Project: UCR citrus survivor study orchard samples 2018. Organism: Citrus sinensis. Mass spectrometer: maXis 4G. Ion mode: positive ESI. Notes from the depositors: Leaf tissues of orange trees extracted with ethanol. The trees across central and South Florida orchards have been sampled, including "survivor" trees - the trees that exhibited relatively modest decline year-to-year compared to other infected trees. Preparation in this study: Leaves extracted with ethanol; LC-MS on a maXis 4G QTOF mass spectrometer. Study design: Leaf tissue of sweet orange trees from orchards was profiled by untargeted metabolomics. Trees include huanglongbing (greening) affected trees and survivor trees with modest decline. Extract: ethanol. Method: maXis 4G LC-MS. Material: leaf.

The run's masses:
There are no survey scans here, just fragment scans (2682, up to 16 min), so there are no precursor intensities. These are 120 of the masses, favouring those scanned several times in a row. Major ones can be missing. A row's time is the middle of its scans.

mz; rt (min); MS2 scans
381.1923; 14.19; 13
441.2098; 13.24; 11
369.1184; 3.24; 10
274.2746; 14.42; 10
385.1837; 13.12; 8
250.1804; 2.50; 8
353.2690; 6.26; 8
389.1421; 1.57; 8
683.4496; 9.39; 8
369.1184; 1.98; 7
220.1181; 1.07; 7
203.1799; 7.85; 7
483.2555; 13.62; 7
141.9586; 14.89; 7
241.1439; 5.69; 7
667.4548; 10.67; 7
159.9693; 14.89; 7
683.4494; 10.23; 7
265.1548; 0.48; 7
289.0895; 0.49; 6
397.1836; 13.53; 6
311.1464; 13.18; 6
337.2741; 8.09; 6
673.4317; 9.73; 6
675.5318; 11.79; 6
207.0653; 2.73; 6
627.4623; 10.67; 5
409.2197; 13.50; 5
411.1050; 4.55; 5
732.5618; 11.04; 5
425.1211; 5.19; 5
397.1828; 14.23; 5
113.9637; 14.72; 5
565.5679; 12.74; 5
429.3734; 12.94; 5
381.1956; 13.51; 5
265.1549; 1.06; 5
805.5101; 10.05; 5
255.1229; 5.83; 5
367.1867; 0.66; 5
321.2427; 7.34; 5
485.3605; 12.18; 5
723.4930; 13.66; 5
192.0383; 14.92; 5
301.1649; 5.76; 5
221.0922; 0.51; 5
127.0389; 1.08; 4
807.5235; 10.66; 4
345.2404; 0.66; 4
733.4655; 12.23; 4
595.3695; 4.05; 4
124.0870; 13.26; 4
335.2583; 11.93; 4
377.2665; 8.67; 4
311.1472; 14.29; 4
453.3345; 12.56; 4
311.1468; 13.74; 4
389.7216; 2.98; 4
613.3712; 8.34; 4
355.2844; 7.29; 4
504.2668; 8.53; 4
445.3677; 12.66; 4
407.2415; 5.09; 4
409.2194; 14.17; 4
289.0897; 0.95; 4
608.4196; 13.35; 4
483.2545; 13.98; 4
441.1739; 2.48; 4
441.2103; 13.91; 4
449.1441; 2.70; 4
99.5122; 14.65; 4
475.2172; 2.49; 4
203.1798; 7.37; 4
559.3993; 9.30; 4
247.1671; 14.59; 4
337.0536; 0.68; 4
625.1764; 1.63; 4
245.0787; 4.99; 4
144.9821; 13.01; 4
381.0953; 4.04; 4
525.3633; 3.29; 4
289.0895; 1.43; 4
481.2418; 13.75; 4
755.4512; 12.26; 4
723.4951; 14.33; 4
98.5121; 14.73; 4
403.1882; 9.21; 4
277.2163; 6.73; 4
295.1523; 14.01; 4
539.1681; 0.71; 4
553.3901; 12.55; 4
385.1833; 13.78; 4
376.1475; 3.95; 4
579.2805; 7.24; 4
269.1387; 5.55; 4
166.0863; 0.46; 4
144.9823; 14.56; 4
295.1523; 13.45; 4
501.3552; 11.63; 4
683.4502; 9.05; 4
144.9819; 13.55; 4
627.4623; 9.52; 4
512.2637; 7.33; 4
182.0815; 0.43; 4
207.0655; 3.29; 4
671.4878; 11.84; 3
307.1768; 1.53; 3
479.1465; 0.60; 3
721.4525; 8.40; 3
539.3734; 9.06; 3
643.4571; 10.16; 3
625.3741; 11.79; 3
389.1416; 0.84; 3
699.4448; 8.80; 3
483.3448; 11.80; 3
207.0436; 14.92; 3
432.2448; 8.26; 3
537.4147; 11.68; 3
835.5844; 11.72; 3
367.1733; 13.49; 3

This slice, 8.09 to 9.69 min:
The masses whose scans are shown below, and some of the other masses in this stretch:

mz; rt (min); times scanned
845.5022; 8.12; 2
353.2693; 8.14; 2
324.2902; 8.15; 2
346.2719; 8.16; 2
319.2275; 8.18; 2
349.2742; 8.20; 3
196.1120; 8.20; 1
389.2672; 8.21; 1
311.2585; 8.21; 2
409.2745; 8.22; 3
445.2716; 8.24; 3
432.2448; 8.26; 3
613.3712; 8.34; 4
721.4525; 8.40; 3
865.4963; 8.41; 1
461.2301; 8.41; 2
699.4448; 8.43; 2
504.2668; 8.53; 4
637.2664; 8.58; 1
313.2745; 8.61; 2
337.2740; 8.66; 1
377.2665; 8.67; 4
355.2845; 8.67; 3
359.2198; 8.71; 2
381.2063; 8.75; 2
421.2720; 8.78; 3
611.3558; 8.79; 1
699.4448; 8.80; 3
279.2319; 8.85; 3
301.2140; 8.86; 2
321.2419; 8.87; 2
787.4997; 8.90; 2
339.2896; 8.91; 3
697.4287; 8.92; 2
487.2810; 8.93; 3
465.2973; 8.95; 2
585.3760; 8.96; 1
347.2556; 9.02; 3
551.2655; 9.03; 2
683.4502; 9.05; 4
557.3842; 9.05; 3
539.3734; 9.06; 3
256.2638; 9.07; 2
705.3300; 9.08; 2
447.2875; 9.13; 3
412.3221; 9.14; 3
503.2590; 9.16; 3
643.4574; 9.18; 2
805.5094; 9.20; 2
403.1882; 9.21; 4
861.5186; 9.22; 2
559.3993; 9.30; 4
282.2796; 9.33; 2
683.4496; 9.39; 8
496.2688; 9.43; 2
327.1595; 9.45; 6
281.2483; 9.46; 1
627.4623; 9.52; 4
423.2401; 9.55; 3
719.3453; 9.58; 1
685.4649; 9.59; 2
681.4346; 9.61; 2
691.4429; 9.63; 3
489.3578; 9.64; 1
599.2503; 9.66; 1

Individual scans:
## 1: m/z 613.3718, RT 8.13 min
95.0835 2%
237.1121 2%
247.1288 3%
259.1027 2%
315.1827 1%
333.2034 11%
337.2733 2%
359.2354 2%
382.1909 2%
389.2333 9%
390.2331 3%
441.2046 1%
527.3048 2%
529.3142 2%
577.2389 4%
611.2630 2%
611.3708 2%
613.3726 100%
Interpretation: Best ion formula, uncertain: C34H54NaO8+. This scan alone may not settle the call.

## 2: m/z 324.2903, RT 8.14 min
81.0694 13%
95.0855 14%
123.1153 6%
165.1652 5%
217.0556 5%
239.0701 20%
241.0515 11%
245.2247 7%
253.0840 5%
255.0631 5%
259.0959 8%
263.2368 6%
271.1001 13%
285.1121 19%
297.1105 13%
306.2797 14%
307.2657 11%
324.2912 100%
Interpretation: C20H38NO2+; most likely C20H37NO2 as [M+H]+. No structure assigned.

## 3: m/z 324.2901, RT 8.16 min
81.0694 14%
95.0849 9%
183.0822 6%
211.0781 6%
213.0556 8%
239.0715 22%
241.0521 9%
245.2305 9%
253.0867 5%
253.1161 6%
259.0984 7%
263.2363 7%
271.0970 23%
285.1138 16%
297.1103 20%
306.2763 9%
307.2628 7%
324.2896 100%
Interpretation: The ion is C20H38NO2+. This scan alone may not settle the call.

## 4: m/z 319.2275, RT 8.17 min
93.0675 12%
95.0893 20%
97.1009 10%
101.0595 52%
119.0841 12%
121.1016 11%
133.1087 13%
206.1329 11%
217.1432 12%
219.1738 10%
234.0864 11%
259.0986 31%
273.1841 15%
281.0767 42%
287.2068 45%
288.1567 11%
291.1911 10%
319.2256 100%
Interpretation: Best ion formula, uncertain: C20H31O3+. Some main peaks are unassigned, so the spectrum may be mixed.

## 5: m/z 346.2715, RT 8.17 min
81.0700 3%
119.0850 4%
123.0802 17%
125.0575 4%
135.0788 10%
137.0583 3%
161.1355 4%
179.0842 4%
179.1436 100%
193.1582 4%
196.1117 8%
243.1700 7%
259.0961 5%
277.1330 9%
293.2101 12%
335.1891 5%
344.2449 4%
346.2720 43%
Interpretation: Elutes with scan 2, and together they fit one molecule, C20H37NO2, as [M+H]+ there and [M+Na]+ here. The ion is then C20H37NNaO2+.
Peak formulas, by exact mass:
  346.2720 C20H37NNaO2+ (precursor)
  193.1582 C13H21O+
  179.1436 C12H19O+
  135.0788 C7H12NaO+
  123.0802 C8H11O+

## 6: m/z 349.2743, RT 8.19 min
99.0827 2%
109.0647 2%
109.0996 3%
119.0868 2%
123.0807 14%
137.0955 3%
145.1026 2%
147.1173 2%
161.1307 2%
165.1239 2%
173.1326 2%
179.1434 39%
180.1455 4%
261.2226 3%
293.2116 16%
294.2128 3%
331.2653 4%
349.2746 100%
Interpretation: C22H37O3+; most likely C22H36O3 as [M+H]+. No structure assigned. This scan alone may not settle the call. (p = 0.78).
Peak formulas, by exact mass:
  349.2746 C22H37O3+ (precursor)
  293.2116 C18H29O3+ loss of C4H8
  179.1434 C12H19O+
  173.1326 C13H17+
  147.1173 C11H15+
  137.0955 C9H13O+
  123.0807 C8H11O+
  109.0647 C7H9O+

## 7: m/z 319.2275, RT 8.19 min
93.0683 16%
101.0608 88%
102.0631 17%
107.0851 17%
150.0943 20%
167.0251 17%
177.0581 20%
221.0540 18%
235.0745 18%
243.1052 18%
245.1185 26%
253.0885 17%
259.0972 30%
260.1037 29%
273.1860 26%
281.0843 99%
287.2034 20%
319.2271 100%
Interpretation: The ion is C20H31O3+. This scan alone may not settle the call. Some main peaks are unassigned, so the spectrum may be mixed.

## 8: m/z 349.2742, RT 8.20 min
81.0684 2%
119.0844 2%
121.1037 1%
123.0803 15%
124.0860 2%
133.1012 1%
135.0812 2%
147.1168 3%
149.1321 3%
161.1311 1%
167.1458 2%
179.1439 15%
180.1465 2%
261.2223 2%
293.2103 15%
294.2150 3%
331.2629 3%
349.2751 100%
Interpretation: C22H37O3+; most likely C22H36O3 as [M+H]+. No structure assigned. (p = 0.81).
Peak formulas, by exact mass:
  349.2751 C22H37O3+ (precursor)
  331.2629 C22H35O2+ loss of H2O
  293.2103 C18H29O3+ loss of C4H8
  149.1321 C11H17+
  147.1168 C11H15+
  135.0812 C9H11O+
  133.1012 C10H13+
  123.0803 C8H11O+

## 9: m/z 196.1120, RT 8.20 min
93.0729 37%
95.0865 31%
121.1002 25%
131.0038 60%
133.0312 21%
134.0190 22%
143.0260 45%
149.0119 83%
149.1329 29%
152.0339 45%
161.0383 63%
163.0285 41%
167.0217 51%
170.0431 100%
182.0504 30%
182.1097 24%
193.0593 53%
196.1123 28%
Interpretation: No formula scored well. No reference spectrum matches.

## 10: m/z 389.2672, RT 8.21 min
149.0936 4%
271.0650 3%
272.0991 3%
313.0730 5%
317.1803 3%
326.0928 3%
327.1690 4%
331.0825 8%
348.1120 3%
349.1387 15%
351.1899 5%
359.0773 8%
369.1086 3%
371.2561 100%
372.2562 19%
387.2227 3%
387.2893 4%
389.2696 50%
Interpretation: Precursor loses H2O to 371.2561. Candidate ion formulas, none certain: C22H38NaO4+, score 0.69. The first would be C22H38O4 as [M+Na]+. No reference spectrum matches.

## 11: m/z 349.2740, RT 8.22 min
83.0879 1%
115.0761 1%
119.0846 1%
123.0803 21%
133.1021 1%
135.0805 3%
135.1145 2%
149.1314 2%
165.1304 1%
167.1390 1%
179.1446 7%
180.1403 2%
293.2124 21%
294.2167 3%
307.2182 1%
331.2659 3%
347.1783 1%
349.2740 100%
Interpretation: The ion is C22H37O3+. This scan alone may not settle the call.

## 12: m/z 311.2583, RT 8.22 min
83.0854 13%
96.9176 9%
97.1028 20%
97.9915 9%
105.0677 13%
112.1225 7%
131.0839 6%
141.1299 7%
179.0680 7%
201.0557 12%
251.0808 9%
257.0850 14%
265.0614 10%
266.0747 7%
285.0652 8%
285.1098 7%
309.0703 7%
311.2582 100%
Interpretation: Best ion formula, uncertain: C19H35O3+.

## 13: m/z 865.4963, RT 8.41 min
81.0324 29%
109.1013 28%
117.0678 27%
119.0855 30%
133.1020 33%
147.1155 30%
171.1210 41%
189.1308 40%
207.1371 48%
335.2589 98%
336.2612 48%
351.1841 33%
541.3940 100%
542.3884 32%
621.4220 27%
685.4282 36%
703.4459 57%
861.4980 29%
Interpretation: Low-mass fragments fit 119.0855 C9H11+, 109.1013 C8H13+. No formula scored well. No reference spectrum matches.

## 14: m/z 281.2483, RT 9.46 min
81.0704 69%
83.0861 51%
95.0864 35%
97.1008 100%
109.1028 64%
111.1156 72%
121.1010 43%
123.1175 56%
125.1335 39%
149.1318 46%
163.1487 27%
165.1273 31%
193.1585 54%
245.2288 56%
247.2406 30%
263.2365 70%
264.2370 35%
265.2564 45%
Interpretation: The ion is C18H33O2+. (p = 1.00). Likely class: Fatty Acyls.
Peak formulas, by exact mass:
  263.2365 C18H31O+ loss of H2O
  193.1585 C13H21O+ loss of C5H12O
  165.1273 C11H17O+
  163.1487 C12H19+
  149.1318 C11H17+
  123.1175 C9H15+
  121.1010 C9H13+
  97.1008 C7H13+
  95.0864 C7H11+
  83.0861 C6H11+
  81.0704 C6H9+

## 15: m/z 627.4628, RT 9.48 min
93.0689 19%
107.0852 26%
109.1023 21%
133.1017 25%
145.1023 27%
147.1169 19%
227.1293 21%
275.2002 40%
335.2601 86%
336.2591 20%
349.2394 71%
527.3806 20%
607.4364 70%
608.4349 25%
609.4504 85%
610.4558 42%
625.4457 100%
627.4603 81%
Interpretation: Best ion formula, uncertain: C39H63O6+. This scan alone may not settle the call.

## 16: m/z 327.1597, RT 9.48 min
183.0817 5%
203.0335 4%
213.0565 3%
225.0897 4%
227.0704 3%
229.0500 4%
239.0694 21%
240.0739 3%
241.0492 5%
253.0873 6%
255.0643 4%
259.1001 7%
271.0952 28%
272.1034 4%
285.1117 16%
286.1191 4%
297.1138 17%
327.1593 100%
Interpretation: C20H23O4+; most likely C20H22O4 as [M+H]+. No structure assigned.

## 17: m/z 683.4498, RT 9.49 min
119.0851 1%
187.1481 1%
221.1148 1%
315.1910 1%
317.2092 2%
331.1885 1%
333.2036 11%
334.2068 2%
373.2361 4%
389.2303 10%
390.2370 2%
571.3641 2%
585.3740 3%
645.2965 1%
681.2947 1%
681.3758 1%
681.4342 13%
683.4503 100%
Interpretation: C39H64NaO8+; most likely C39H64O8 as [M+Na]+. No structure assigned. (p = 0.88).
Peak formulas, by exact mass:
  683.4503 C39H64NaO8+ (precursor)
  585.3740 C33H54NaO7+ loss of C6H10O
  571.3641 C34H51O7+
  390.2370 C21H35NaO5+•
  389.2303 C21H34NaO5+
  373.2361 C23H33O4+
  333.2036 C18H30NaO4+
  331.1885 C18H28NaO4+
  317.2092 C18H30NaO3+
  221.1148 C11H18NaO3+
  187.1481 C14H19+
  119.0851 C9H11+

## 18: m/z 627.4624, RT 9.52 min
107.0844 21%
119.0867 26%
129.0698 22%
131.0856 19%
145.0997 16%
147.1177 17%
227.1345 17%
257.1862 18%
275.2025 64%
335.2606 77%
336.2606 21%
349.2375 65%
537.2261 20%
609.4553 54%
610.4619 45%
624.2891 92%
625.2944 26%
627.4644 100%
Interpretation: The ion is C39H63O6+. This scan alone may not settle the call.

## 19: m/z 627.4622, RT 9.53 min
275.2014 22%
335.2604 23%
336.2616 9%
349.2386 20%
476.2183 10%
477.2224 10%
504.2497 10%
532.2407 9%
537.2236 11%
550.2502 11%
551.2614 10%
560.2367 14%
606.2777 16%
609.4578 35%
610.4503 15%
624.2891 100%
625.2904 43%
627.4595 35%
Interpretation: Best ion formula, uncertain: C39H63O6+. This scan alone may not settle the call. Some main peaks are unassigned, so the spectrum may be mixed.

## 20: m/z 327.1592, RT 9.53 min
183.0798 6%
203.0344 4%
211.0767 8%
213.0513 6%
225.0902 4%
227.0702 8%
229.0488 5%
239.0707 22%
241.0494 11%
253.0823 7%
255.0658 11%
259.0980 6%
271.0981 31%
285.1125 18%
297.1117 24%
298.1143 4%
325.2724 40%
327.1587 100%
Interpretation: The ion is C20H23O4+. (p = 1.00).
Peak formulas, by exact mass:
  327.1587 C20H23O4+ (precursor)
  297.1117 C18H17O4+ loss of C2H6
  285.1125 C17H17O4+ loss of C3H6
  255.0658 C15H11O4+ loss of C5H12
  241.0494 C14H9O4+ loss of C6H14
  239.0707 C15H11O3+ loss of C5H12O
  229.0488 C13H9O4+ loss of C7H14
  227.0702 C14H11O3+
  225.0902 C15H13O2+
  203.0344 C11H7O4+
  183.0798 C13H11O+

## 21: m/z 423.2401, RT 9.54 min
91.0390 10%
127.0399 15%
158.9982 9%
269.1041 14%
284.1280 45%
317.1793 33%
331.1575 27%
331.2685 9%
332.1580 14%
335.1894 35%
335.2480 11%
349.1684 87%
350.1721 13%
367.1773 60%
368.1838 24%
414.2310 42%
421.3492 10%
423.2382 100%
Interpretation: Precursor loses C4H8 to 367.1773. Low-mass fragments fit 91.0390 C3H7O3+. No formula scored well. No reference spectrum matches.

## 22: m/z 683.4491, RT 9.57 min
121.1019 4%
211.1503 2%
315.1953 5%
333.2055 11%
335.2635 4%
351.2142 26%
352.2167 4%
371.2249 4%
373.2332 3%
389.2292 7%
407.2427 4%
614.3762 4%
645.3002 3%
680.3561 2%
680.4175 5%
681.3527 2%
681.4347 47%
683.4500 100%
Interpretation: Best ion formula, uncertain: C39H64NaO8+. This scan alone may not settle the call.

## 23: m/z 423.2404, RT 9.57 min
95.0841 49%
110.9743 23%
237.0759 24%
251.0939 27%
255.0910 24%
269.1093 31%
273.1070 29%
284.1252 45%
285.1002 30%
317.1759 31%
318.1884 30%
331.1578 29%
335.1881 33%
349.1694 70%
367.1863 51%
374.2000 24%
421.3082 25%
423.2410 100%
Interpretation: No formula scored well. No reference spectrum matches.

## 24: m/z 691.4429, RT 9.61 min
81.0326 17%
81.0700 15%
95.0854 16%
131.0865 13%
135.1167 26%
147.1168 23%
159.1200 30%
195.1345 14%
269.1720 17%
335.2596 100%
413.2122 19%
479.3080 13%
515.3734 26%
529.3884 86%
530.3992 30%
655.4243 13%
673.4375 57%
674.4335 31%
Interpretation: Best ion formula, uncertain: C39H63O10+.

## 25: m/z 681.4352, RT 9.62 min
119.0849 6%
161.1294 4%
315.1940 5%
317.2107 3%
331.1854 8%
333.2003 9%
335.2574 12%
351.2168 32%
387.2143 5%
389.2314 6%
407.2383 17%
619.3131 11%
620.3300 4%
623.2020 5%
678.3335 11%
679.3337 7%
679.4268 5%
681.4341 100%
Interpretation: Best ion formula, uncertain: C39H62NaO8+. This scan alone may not settle the call.

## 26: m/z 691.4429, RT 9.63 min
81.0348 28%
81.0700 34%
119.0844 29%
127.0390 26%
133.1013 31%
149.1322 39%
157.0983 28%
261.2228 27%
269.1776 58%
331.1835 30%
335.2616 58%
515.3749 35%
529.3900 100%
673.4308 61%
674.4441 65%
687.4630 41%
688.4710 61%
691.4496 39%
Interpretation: Best ion formula, uncertain: C39H63O10+. This scan alone may not settle the call.

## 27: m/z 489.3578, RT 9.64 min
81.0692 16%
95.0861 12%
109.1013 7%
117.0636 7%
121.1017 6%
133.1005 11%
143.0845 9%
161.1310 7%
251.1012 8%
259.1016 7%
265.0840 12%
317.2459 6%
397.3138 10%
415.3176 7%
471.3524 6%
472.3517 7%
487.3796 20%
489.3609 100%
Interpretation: Low-mass fragments fit 133.1005 C10H13+, 121.1017 C9H13+, 109.1013 C8H13+. No formula scored well. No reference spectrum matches.

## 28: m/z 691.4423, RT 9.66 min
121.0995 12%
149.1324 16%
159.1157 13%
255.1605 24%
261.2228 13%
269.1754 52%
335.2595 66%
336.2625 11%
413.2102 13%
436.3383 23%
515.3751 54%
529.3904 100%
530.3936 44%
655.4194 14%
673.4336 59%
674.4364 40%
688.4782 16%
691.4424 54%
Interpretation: Best ion formula, uncertain: C39H63O10+. This scan alone may not settle the call.

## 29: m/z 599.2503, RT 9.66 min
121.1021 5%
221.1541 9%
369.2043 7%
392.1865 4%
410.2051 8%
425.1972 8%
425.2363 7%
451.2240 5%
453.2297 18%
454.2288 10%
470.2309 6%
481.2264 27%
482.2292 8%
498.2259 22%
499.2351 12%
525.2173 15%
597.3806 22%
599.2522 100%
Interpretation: Best ion formula, uncertain: C33H35N4O7+. (p = 0.57).
Peak formulas, by exact mass:
  599.2522 C33H35N4O7+ (precursor)
  454.2288 C32H28N3+
  451.2240 C26H31N2O5+
  425.1972 C26H25N4O2+
  392.1865 C24H26NO4+
  369.2043 C21H27N3O3+•
  221.1541 C14H21O2+

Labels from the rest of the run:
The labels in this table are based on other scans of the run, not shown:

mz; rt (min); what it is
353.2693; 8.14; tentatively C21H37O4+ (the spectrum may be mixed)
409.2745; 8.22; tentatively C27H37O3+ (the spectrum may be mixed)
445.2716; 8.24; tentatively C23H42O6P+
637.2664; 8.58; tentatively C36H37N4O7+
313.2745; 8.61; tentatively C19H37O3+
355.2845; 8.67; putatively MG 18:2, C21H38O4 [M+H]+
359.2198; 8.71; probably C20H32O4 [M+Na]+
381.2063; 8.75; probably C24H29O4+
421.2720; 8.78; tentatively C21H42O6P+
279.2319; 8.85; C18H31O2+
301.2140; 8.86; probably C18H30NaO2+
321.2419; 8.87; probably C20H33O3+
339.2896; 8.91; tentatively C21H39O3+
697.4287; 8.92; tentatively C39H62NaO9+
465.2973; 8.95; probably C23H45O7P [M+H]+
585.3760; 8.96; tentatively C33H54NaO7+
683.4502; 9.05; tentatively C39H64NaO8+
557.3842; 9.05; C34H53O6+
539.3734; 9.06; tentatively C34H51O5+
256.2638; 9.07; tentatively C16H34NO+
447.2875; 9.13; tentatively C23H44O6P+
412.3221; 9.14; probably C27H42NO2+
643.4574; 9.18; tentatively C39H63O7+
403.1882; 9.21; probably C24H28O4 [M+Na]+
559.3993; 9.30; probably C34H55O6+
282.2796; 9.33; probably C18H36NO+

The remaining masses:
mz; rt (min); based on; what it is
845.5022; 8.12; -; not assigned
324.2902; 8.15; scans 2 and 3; probably C20H37NO2 [M+H]+
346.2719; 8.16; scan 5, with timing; probably [M+Na]+ of the molecule that gives 324.2902 (C20H37NO2)
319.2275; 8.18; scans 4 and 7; tentatively C20H31O3+ (the spectrum may be mixed)
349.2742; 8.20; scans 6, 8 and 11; probably C22H36O3 [M+H]+
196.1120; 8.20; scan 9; not assigned
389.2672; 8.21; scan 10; not assigned
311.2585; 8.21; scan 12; tentatively C19H35O3+
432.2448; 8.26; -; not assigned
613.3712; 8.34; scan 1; tentatively C34H54NaO8+
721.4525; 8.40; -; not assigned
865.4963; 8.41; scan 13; not assigned
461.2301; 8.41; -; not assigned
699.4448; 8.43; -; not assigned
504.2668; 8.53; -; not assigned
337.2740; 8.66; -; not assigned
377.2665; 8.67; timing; probably [M+Na]+ of the molecule that gives 355.2845 (putatively MG 18:2)
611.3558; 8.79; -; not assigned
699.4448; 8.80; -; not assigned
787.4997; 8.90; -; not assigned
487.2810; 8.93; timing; probably [M+Na]+ of the molecule that gives 465.2973 (C23H45O7P)
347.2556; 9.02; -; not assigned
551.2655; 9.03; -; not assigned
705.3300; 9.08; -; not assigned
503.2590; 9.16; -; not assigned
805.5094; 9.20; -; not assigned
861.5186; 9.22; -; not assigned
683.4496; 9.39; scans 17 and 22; probably C39H64O8 [M+Na]+
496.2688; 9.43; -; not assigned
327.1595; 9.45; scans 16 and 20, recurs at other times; probably C20H22O4 [M+H]+ (perhaps background, or a peak's tail)
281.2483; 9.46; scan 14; C18H33O2+
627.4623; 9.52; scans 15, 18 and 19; tentatively C39H63O6+
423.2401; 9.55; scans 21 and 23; not assigned
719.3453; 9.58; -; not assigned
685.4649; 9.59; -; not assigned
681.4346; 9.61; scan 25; tentatively C39H62NaO8+
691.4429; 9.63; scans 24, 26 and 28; tentatively C39H63O10+
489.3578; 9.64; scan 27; not assigned
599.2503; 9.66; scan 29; tentatively C33H35N4O7+

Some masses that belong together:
- At 8.15 min, 2 masses probably come from one molecule, C20H37NO2: 324.2902 [M+H]+ and 346.2719 [M+Na]+.
- At 8.67 min, 2 masses probably come from one molecule, putatively MG 18:2 (C21H38O4): 355.2845 [M+H]+ and 377.2665 [M+Na]+.
- At 8.95 min, 2 masses probably come from one molecule, C23H45O7P: 465.2973 [M+H]+ and 487.2810 [M+Na]+.